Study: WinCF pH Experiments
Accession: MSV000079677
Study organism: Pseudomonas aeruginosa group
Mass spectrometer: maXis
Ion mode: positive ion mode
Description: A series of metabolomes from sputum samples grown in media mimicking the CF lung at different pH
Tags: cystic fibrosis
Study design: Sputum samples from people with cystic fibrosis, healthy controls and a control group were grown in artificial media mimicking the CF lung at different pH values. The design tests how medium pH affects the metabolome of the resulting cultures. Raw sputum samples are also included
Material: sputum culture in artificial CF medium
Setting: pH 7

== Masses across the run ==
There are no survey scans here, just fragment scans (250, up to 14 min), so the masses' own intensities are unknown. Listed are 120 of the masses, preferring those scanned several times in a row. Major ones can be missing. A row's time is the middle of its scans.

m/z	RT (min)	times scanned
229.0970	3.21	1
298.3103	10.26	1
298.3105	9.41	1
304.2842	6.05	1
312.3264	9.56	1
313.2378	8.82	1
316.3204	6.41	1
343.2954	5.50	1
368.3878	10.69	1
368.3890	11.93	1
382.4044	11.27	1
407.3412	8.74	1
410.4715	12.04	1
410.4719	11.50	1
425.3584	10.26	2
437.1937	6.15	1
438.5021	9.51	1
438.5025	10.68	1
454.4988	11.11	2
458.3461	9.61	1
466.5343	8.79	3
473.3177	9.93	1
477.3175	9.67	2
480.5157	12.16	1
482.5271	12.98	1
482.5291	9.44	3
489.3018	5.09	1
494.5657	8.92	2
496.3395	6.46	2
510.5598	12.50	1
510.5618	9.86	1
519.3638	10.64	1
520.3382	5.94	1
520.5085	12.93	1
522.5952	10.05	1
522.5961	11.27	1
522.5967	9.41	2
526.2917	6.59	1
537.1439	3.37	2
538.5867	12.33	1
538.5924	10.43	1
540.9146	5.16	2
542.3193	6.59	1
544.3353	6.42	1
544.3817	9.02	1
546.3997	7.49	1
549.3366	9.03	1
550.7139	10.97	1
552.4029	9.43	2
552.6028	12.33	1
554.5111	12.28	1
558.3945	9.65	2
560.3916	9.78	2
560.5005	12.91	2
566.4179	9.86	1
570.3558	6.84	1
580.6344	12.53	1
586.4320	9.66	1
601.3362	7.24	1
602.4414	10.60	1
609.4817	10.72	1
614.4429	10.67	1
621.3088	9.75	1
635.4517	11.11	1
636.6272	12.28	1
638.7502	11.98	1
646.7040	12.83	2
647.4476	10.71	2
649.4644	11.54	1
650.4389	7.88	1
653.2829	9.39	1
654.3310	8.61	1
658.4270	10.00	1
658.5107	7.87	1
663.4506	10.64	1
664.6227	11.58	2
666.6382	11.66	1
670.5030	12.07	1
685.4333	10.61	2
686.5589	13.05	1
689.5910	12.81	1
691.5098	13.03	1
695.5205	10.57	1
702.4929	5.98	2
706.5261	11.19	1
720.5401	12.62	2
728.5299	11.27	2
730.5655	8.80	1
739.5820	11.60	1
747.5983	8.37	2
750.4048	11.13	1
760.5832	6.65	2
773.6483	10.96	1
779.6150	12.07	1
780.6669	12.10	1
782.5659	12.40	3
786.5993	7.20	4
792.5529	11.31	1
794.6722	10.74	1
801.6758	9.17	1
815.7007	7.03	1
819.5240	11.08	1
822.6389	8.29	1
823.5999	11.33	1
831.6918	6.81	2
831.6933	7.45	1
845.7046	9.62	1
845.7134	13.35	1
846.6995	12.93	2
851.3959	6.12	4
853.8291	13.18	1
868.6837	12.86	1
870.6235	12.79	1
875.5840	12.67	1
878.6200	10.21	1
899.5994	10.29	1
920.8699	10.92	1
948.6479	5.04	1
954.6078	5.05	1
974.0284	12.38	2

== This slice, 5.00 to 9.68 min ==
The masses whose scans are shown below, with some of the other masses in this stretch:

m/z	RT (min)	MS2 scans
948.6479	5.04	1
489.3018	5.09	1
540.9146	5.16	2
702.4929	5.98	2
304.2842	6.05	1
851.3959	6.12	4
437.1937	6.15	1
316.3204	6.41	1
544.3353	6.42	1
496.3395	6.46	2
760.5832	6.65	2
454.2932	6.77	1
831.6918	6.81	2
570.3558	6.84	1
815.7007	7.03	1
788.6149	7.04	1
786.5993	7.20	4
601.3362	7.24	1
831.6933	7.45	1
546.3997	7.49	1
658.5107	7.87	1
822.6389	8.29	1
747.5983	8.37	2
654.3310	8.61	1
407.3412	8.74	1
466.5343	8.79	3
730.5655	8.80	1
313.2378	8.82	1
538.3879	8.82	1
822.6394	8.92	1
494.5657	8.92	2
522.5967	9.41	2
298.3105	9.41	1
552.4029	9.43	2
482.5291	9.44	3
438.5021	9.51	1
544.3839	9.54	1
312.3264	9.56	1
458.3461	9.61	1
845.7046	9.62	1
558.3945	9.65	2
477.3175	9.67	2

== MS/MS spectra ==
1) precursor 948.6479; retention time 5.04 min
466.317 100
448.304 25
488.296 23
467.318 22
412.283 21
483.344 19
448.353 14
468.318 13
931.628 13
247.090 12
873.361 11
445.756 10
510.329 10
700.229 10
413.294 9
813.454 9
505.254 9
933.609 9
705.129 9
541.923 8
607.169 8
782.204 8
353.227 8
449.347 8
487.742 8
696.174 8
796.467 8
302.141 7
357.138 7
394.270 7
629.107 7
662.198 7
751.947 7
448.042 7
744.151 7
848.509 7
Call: Ion formula C52H90N3O12+; adduct and structure open. Another ion of the same compound would help confirm this.
Fragment ions: 931.628 C52H87N2O12+; 466.317 C26H44NO6+; 449.347 C24H49O7+; 448.353 C26H46N3O3+; 413.294 C29H37N2+; 394.270 C21H36N3O4+

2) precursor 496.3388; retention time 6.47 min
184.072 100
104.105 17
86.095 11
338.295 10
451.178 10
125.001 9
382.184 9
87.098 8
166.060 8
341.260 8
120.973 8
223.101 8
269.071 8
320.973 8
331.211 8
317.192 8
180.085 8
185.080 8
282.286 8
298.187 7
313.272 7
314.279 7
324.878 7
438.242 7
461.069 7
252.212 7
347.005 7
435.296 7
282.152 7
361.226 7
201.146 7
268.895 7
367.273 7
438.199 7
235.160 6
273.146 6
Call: Ion formula C24H51NO7P+; adduct and structure open. Class: Glycerophospholipids.
Fragment ions: 313.272 C19H37O3+; 273.146 C10H26O6P+; 185.080 C9H13O4+; 125.001 C2H6O4P+

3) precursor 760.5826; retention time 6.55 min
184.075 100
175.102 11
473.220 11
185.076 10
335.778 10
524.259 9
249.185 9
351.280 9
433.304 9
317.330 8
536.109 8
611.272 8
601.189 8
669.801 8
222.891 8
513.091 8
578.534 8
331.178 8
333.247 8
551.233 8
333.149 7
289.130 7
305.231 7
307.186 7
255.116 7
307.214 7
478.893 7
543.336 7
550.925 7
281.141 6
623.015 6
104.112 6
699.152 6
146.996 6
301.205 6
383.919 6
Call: phosphatidylcholine; PC 34:1; C42H82NO8P; [M+H]+. Sum composition; the individual chains are not resolved.
Fragment ions: 305.231 C16H33O5+; 249.185 C16H25O2+

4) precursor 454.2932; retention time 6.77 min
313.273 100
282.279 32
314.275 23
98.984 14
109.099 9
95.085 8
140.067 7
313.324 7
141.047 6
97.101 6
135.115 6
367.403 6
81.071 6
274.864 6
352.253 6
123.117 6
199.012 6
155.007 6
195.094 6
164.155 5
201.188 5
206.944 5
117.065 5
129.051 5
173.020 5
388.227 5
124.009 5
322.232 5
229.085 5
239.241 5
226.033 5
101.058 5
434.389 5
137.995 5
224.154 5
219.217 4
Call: lysophosphatidylethanolamine; LPE 16:0; C21H44NO7P; [M+H]+. The spectrum gives chain length, not branching or attachment site.
Fragment ions: 313.273 C19H37O3+; 282.279 C18H36NO+; 173.020 C3H10O6P+; 137.995 C2H5NO4P+; 123.117 C9H15+; 98.984 H4O4P+; 97.101 C7H13+; 95.085 C7H11+

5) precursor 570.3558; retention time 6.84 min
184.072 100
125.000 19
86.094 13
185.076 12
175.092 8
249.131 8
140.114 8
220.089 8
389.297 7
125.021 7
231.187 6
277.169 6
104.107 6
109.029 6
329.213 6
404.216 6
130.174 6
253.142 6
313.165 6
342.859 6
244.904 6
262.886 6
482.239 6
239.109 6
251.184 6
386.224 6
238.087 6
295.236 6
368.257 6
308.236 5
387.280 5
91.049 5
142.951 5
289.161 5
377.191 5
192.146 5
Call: [M+H]+ of LPC 22:5, C30H52NO7P (rule-based lipid annotation). Double-bond position and branching are not determined.
Fragment ions: 368.257 C17H39NO5P+; 253.142 C14H21O4+; 238.087 C15H12NO2+; 125.000 C2H6O4P+; 109.029 C6H5O2+; 104.107 C5H14NO+

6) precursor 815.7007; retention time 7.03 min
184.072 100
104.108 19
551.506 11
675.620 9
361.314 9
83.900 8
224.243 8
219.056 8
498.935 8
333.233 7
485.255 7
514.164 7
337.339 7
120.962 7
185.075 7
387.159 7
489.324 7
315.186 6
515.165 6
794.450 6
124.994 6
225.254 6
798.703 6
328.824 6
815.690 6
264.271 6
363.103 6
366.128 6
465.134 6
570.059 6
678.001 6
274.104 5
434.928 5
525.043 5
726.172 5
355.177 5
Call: sphingomyelin; SM 42:1;O2; C47H95N2O6P; [M+H]+.

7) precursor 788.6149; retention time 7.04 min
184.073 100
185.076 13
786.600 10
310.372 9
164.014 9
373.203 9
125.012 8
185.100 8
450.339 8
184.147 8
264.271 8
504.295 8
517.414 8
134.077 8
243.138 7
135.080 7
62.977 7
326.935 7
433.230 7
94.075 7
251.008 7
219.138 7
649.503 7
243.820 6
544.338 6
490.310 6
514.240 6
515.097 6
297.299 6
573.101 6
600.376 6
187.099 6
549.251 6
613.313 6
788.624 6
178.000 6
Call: Level 3: PC 36:1 | C44H86NO8P | [M+H]+. Sum composition; the individual chains are not resolved.
Fragment ions: 788.624 C44H87NO8P+ (precursor); 243.138 C16H19O2+; 219.138 C14H19O2+; 135.080 C9H11O+

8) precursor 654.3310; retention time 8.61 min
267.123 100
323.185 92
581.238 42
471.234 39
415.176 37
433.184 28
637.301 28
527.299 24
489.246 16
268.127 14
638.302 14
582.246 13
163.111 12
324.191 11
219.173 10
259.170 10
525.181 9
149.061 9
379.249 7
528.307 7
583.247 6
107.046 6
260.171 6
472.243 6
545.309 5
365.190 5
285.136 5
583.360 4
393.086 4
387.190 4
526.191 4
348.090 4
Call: Formula only (level 4): ion C35H41FN9O3+; adduct uncertain.
Fragment ions: 638.302 C34H37FN9O3+; 637.301 C35H38FN8O3+; 582.246 C31H31FN8O3+•; 581.238 C31H30FN8O3+; 527.299 C32H39N4O3+; 525.181 C27H22FN8O3+; 489.246 C32H30FN4+; 433.184 C28H22FN4+; 323.185 C19H23N4O+; 267.123 C15H15N4O+; 260.171 C10H22N5O3+; 107.046 C2H7N2O3+

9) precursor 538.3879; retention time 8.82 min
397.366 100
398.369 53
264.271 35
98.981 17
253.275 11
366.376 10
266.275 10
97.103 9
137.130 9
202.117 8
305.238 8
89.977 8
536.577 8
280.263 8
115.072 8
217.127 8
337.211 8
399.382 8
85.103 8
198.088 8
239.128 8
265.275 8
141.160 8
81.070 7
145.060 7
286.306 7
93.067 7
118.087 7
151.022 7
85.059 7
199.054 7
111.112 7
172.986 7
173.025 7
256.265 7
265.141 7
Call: lysophosphatidylethanolamine; LPE 22:0; C27H56NO7P; [M+H]+.
Fragment ions: 399.382 C25H51O3+; 397.366 C25H49O3+; 280.263 C18H34NO+; 239.128 C13H19O4+; 198.088 C6H17NO4P+; 81.070 C6H9+

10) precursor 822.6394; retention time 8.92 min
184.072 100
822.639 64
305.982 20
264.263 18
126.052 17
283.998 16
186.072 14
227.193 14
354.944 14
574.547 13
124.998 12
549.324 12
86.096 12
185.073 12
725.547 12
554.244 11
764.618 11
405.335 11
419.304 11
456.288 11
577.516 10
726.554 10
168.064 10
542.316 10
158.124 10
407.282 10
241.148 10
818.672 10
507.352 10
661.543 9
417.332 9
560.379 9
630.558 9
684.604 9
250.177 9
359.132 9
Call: [M+H]+ of PC O-40:5, C48H88NO7P (rule-based lipid annotation).
Fragment ions: 822.639 C48H89NO7P+ (precursor); 725.547 C42H78O7P+; 684.604 C41H83NO4P+; 630.558 C37H77NO4P+; 577.516 C37H69O4+; 456.288 C24H43NO5P+; 407.282 C27H37NO2+•; 405.335 C26H45O3+; 86.096 C5H12N+

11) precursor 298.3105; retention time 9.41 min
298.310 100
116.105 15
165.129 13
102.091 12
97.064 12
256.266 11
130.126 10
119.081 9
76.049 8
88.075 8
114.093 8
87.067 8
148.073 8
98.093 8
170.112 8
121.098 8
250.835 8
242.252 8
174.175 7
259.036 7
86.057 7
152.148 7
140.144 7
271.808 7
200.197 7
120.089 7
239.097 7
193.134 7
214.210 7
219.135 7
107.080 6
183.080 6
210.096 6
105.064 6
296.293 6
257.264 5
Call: Ion formula C19H40NO+; adduct and structure open.

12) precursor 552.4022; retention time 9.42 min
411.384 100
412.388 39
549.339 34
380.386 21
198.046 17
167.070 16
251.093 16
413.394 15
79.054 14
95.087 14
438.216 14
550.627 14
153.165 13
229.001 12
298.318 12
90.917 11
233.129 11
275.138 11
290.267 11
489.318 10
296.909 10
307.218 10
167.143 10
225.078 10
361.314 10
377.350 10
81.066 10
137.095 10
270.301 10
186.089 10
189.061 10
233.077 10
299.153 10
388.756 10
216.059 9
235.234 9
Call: [M+H]+ of LPE 23:0, C28H58NO7P (rule-based lipid annotation).
Fragment ions: 411.384 C26H51O3+; 380.386 C25H50NO+; 290.267 C16H36NO3+; 233.129 C11H22O3P+; 233.077 C6H18O7P+; 186.089 C5H17NO4P+; 167.143 C11H19O+; 167.070 C9H11O3+; 153.165 C11H21+; 79.054 C6H7+

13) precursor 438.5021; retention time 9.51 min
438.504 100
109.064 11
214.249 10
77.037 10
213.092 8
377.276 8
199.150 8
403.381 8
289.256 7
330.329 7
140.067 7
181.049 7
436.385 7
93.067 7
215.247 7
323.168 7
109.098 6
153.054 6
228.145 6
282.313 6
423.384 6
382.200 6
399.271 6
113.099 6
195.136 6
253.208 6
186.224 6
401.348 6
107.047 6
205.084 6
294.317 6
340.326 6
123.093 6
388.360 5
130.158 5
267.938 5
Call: Best ion formula, uncertain: C30H64N+. A better scan would help confirm this.

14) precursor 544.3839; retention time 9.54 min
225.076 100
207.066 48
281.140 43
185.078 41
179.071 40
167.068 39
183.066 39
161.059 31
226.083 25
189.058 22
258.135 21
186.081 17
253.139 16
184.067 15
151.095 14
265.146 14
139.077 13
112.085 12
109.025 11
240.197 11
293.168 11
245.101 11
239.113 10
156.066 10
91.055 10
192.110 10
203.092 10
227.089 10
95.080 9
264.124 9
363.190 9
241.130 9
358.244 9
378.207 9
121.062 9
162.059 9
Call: Small ions: 156.066 C7H10NO3+, 91.055 C7H7+.

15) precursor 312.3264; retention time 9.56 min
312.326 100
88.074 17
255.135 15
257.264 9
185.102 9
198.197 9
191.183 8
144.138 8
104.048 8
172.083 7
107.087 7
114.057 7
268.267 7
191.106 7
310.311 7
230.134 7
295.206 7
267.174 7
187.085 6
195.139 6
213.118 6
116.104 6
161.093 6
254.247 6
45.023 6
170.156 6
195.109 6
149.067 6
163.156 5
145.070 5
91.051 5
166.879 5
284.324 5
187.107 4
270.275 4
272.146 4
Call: Best ion formula, uncertain: C20H42NO+.

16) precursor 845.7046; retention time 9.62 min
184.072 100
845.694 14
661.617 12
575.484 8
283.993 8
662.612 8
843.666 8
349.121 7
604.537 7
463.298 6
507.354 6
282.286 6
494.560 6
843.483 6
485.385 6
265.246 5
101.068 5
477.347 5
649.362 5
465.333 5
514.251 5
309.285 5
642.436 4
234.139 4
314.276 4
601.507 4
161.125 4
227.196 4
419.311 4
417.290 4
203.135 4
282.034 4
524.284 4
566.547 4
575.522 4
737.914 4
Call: Best ion formula, uncertain: C48H98N2O7P+. A better scan would help confirm this.
Fragment ions: 661.617 C46H79NO+•; 566.547 C36H72NO3+; 507.354 C25H52N2O6P+; 477.347 C24H50N2O5P+; 465.333 C24H50O6P+

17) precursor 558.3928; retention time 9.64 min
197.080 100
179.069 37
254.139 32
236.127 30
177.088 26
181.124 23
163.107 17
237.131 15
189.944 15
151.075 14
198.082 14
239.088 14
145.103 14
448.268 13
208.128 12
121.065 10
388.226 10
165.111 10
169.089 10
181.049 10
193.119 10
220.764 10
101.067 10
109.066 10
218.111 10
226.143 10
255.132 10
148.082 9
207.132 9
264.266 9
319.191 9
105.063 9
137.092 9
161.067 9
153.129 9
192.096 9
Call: Small ions: 163.107 C6H15N2O3+, 121.065 C8H9O+.

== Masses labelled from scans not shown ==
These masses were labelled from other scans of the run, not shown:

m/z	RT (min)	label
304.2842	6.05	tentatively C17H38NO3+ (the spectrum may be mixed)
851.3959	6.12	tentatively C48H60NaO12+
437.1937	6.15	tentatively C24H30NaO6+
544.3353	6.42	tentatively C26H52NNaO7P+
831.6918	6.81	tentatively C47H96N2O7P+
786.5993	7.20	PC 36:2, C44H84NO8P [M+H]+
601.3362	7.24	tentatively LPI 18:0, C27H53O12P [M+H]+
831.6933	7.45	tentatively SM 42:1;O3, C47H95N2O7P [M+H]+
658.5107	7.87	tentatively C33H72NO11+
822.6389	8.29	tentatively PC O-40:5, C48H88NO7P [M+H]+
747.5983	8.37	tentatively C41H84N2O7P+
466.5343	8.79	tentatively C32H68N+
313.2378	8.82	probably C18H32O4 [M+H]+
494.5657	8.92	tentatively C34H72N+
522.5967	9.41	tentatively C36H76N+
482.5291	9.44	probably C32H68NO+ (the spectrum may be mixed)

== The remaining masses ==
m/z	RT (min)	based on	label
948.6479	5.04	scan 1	probably C52H90N3O12+
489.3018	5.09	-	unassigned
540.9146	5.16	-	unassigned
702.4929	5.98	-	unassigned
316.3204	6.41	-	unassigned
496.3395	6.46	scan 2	C24H51NO7P+
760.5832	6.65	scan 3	PC 34:1, C42H82NO8P [M+H]+
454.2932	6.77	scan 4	LPE 16:0, C21H44NO7P [M+H]+
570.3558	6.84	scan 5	LPC 22:5, C30H52NO7P [M+H]+
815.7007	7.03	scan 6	SM 42:1;O2, C47H95N2O6P [M+H]+
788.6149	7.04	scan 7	PC 36:1, C44H86NO8P [M+H]+
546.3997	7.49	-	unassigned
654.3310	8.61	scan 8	C35H41FN9O3+
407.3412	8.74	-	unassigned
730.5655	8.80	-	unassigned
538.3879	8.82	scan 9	LPE 22:0, C27H56NO7P [M+H]+
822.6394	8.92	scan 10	PC O-40:5, C48H88NO7P [M+H]+
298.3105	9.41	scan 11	probably C19H40NO+
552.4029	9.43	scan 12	LPE 23:0, C28H58NO7P [M+H]+
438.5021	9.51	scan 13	tentatively C30H64N+
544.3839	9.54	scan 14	unassigned
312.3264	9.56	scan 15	tentatively C20H42NO+
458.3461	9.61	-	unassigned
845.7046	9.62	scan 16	tentatively C48H98N2O7P+
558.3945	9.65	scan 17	unassigned
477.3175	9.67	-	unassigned